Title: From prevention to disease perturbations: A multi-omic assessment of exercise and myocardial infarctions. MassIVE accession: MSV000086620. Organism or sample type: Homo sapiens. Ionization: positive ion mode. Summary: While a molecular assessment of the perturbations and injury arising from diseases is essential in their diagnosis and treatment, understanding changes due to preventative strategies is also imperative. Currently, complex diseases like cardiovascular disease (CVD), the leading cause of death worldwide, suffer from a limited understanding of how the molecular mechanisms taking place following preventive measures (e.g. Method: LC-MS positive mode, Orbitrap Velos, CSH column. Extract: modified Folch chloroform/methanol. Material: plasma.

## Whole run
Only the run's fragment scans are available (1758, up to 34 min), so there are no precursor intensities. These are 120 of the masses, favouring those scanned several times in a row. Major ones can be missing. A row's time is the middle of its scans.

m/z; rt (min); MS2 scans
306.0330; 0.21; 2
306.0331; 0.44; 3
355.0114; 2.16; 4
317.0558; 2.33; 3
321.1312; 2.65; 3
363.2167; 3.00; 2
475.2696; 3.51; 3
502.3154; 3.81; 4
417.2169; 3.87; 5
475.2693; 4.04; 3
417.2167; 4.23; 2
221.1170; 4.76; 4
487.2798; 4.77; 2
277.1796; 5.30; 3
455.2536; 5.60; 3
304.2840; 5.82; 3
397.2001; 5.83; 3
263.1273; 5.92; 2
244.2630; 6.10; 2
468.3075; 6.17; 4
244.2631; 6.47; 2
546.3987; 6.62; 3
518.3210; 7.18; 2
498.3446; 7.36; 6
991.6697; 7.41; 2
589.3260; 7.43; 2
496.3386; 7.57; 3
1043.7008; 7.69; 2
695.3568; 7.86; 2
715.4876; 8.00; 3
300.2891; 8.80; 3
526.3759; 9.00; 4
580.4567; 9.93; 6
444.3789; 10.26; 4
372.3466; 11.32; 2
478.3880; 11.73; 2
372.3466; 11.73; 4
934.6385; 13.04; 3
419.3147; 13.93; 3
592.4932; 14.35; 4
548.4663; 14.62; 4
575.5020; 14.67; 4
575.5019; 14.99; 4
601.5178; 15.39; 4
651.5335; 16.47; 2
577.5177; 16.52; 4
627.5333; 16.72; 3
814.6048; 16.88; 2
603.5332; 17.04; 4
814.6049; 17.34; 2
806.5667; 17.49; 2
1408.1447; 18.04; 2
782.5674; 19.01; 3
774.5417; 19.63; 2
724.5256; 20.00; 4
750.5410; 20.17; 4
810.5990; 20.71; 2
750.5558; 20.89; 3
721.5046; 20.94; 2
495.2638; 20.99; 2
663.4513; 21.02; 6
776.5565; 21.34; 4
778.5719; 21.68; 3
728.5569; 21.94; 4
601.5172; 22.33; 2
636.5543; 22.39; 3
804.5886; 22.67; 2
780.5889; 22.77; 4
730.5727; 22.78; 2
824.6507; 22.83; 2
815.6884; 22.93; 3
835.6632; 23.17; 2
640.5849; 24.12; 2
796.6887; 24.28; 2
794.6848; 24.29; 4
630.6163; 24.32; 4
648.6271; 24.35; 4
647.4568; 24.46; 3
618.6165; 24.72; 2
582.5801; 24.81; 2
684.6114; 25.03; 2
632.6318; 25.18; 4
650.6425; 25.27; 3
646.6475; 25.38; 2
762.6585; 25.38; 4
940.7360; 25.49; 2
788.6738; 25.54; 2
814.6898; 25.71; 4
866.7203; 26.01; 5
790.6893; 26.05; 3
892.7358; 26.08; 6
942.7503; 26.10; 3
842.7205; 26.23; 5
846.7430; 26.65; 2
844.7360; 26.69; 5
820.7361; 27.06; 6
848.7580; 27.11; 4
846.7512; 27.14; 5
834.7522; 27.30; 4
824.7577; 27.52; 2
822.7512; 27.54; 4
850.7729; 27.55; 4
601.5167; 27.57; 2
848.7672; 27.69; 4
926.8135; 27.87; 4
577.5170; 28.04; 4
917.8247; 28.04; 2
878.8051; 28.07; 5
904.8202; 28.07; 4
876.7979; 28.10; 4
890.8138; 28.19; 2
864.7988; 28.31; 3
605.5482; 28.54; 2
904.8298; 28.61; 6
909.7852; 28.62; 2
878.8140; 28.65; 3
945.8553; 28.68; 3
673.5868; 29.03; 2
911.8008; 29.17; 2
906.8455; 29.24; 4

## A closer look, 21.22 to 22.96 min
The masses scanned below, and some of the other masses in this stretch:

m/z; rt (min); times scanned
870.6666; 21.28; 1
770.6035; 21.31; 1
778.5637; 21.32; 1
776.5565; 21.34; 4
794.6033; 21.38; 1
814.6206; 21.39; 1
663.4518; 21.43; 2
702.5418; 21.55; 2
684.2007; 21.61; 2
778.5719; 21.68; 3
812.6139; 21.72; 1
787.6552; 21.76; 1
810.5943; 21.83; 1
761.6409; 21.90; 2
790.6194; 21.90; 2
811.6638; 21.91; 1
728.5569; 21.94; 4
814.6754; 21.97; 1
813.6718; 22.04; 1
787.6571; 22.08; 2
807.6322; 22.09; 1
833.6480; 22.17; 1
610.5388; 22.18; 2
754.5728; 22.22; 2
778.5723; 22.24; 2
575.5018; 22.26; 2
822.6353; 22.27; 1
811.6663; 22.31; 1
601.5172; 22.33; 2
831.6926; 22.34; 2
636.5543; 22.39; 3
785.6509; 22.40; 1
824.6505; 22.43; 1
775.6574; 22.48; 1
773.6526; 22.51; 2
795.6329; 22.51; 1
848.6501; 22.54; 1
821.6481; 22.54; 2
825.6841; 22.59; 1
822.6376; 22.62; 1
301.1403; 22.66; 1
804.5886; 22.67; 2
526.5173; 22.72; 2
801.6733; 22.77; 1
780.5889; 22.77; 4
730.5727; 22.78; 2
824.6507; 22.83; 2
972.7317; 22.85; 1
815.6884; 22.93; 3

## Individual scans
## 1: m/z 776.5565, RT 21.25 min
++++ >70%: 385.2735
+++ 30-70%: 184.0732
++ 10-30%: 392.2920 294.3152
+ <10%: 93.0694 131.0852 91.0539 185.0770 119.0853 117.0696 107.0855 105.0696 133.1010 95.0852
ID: Ion formula C45H79NO7P+; adduct and structure open.

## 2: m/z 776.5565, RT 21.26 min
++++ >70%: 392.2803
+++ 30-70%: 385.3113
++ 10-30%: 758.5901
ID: Ion formula C45H79NO7P+; adduct and structure open. Likely class: Glycerophospholipids. A better scan would help confirm this.

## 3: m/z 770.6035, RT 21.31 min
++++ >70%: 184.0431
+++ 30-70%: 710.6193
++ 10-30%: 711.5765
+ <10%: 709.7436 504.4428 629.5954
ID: Likely the lipid PC O-36:3 (C44H84NO7P, [M+H]+).

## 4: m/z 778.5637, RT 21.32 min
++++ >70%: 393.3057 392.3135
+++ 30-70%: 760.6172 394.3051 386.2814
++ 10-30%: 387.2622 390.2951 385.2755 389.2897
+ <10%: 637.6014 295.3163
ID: Ion formula probably C45H79NO7P+. What was isolated is the M+2 isotope of that ion.

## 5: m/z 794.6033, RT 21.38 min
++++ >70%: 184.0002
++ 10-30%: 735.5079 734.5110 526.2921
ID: Ion formula probably C46H85NO7P+. A better scan would help confirm this.

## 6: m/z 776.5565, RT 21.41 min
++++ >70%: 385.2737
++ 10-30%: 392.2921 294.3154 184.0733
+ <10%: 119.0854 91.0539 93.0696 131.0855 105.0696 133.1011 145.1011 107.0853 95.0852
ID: Fragments: 392.2921 C20H43NO4P+, 385.2737 C25H37O3+. Ion formula C45H79NO7P+; adduct and structure open.

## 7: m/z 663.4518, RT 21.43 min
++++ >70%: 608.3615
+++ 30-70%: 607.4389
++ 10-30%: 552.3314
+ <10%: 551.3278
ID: Ion formula C42H64O4P+; adduct and structure open. A better scan would help confirm this. Much of the strong signal is not assigned to this ion.

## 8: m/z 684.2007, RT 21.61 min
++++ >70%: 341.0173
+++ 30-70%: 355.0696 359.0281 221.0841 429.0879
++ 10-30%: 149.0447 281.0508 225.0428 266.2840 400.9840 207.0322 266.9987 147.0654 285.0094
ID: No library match. No confident formula. By mass alone: 149.0447 C5H9O5+, 147.0654 C6H11O4+.

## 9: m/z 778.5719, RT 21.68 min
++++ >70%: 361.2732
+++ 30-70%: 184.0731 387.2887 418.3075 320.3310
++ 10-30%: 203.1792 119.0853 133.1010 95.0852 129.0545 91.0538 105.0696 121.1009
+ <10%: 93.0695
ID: Peaks explained: 418.3075 C22H45NO4P+, 387.2887 C25H39O3+, 361.2732 C23H37O3+, 184.0731 C5H15NO4P+. Ion formula C45H81NO7P+; adduct and structure open. Likely class: Glycerophospholipids.

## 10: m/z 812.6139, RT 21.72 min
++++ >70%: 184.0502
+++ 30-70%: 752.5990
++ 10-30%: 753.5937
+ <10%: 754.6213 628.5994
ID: Ion formula probably C46H87NO8P+.

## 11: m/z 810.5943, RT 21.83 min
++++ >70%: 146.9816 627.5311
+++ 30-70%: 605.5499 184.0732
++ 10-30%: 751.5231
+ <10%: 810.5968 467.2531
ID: Ion formula C44H86NNaO8P+; adduct and structure open. A better scan would help confirm this.

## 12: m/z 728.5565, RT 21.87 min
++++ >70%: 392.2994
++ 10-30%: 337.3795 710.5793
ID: Ion formula probably C41H79NO7P+.

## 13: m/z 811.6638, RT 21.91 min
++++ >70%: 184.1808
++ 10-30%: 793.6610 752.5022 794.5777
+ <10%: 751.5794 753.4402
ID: Ion formula probably C47H92N2O6P+. A better scan would help confirm this.

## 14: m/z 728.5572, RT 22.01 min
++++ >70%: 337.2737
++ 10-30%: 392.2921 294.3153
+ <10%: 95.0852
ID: Ion formula C41H79NO7P+; adduct and structure open. Likely class: Glycerophospholipids.

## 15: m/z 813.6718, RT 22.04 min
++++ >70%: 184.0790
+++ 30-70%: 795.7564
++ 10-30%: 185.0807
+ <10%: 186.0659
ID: Ion formula probably C47H92N2O6P+. What was isolated is the M+2 isotope of that ion.

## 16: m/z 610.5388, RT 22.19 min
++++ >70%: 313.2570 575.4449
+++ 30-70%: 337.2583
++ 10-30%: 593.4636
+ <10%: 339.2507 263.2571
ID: Ion formula C37H72NO5+; adduct and structure open. A better scan would help confirm this. Much of the strong signal is not assigned to this ion.

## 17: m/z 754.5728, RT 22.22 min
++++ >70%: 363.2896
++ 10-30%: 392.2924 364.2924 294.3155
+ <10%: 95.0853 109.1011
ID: Ion formula C43H81NO7P+; adduct and structure open.

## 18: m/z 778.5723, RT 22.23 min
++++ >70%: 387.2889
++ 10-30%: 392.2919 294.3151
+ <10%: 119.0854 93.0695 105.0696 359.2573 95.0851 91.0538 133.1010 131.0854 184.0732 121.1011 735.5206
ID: Ion formula C45H81NO7P+; adduct and structure open.

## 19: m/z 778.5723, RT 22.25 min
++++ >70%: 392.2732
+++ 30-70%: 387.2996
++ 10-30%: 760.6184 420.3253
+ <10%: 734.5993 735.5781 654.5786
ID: Ion formula probably C45H81NO7P+. A better scan would help confirm this.

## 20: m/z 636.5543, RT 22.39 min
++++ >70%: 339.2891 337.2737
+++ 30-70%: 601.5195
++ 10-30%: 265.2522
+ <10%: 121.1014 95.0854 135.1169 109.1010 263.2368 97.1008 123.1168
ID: Lipid: DG 18:1_18:2 (C39H70O5, [M+NH4]+).

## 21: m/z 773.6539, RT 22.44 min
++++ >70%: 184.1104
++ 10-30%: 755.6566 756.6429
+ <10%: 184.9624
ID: Likely the lipid SM 39:1;O2 (C44H89N2O6P, [M+H]+). A better scan would help confirm this.

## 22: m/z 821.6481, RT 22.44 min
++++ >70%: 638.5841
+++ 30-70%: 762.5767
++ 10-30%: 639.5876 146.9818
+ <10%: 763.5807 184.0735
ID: C46H91N2NaO6P+; most likely C46H91N2O6P as [M+Na]+. No structure assigned.

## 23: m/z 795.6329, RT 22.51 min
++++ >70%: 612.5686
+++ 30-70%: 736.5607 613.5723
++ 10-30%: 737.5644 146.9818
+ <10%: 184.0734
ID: Appears at about the same time as scan 21, and together they fit one molecule, C44H89N2O6P, as [M+H]+ there and [M+Na]+ here. So this ion is probably C44H89N2NaO6P+.

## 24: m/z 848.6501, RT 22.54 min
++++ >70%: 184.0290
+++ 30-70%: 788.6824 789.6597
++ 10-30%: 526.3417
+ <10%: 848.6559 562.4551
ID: Ion formula probably C50H91NO7P+. A better scan would help confirm this.

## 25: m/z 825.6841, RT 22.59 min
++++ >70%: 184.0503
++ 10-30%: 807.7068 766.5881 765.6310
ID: Likely the lipid SM 43:3;O2 (C48H93N2O6P, [M+H]+). A better scan would help confirm this.

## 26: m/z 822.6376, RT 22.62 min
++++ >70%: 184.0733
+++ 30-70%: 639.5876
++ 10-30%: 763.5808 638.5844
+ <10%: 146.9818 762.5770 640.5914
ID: Peaks explained: 762.5770 C45H81NO6P+, 639.5876 C47H75+, 184.0733 C5H15NO4P+. A weak lead: PC O-40:5, C48H88NO7P, [M+H]+.

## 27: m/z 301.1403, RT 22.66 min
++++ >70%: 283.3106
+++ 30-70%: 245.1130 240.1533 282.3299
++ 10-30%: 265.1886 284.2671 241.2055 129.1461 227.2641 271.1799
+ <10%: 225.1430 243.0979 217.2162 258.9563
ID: Ion formula probably C16H22NaO4+.

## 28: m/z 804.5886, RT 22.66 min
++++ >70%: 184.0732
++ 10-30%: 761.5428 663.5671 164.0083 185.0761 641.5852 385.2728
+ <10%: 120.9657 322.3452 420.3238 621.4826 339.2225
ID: Assigned product ions: 641.5852 C43H77O3+, 420.3238 C22H47NO4P+, 385.2728 C25H37O3+, 184.0732 C5H15NO4P+. Ion formula C47H83NO7P+; adduct and structure open.

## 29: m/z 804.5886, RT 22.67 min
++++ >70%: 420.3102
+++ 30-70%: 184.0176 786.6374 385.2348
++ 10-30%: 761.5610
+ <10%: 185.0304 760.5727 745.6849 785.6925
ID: Ion formula C47H83NO7P+; adduct and structure open. A better scan would help confirm this.

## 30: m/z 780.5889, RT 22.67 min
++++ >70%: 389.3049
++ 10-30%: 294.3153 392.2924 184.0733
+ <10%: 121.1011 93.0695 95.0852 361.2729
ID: Ion formula C45H83NO7P+; adduct and structure open.

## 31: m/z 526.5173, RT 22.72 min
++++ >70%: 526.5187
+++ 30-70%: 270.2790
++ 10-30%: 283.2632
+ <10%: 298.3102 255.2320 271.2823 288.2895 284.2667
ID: Ion formula C33H68NO3+; adduct and structure open. A better scan would help confirm this.

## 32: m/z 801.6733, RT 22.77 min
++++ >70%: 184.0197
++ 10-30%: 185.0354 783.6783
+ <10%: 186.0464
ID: Ion formula probably C46H92N2O6P+. What was isolated is the M+2 isotope of that ion.

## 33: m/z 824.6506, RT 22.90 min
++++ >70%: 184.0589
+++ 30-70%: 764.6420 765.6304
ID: Ion formula probably C48H91NO7P+. A better scan would help confirm this.

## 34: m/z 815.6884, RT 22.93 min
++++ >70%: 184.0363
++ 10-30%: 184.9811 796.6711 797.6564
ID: A weak lead: SM 42:2;O2, C47H93N2O6P, [M+H]+. What was isolated is the M+2 isotope of that ion.

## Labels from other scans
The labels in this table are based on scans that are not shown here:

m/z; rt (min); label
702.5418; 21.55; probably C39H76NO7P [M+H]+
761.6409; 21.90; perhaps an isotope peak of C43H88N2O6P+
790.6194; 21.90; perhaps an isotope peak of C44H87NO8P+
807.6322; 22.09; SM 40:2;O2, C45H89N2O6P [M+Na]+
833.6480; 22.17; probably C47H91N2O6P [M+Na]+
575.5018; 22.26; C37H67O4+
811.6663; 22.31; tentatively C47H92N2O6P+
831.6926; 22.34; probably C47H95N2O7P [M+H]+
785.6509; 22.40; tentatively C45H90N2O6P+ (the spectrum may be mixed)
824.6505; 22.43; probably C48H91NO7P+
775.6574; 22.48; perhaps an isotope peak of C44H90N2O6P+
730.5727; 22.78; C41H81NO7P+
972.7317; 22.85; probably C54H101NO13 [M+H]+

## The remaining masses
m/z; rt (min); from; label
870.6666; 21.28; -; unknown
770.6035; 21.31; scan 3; likely PC O-36:3, C44H84NO7P [M+H]+
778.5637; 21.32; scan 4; perhaps an isotope peak of C45H79NO7P+
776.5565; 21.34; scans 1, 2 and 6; C45H79NO7P+
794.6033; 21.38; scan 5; tentatively C46H85NO7P+
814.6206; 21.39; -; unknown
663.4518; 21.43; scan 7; probably C42H64O4P+ (the spectrum may be mixed)
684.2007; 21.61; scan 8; unknown
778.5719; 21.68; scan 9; C45H81NO7P+
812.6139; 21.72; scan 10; tentatively C46H87NO8P+
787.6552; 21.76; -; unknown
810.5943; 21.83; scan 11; probably C44H86NNaO8P+
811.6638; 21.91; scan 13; tentatively C47H92N2O6P+
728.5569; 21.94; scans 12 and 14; tentatively C41H79NO7P+
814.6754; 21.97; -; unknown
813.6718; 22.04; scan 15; perhaps an isotope peak of C47H92N2O6P+
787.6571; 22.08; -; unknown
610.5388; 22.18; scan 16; probably C37H72NO5+ (the spectrum may be mixed)
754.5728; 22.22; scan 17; C43H81NO7P+
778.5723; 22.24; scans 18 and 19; C45H81NO7P+
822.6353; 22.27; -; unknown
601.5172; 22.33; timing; probably [M+H-H2O]+ of the molecule that gives 636.5543 (DG 18:1_18:2)
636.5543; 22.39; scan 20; DG 18:1_18:2, C39H70O5 [M+NH4]+
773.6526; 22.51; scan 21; likely SM 39:1;O2, C44H89N2O6P [M+H]+
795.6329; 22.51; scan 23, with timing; probably [M+Na]+ of the molecule that gives 773.6526 (likely SM 39:1;O2)
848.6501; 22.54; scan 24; tentatively C50H91NO7P+
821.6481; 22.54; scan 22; probably C46H91N2O6P [M+Na]+
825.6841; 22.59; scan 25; likely SM 43:3;O2, C48H93N2O6P [M+H]+
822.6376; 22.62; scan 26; tentatively PC O-40:5, C48H88NO7P [M+H]+
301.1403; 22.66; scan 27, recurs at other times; tentatively C16H22NaO4+ (perhaps background, or a peak's tail)
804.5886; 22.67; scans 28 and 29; C47H83NO7P+
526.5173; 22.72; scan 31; probably C33H68NO3+
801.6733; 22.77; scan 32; perhaps an isotope peak of C46H92N2O6P+
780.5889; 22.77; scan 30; C45H83NO7P+
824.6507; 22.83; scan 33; tentatively C48H91NO7P+
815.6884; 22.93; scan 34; perhaps an isotope peak of C47H94N2O6P+

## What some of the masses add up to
- At 22.39 min, 2 masses probably come from one molecule, DG 18:1_18:2 (C39H70O5): 636.5543 [M+NH4]+ and 601.5172 [M+H-H2O]+.
- At 22.51 min, 2 masses probably come from one molecule, likely SM 39:1;O2 (C44H89N2O6P): 773.6526 [M+H]+ and 795.6329 [M+Na]+.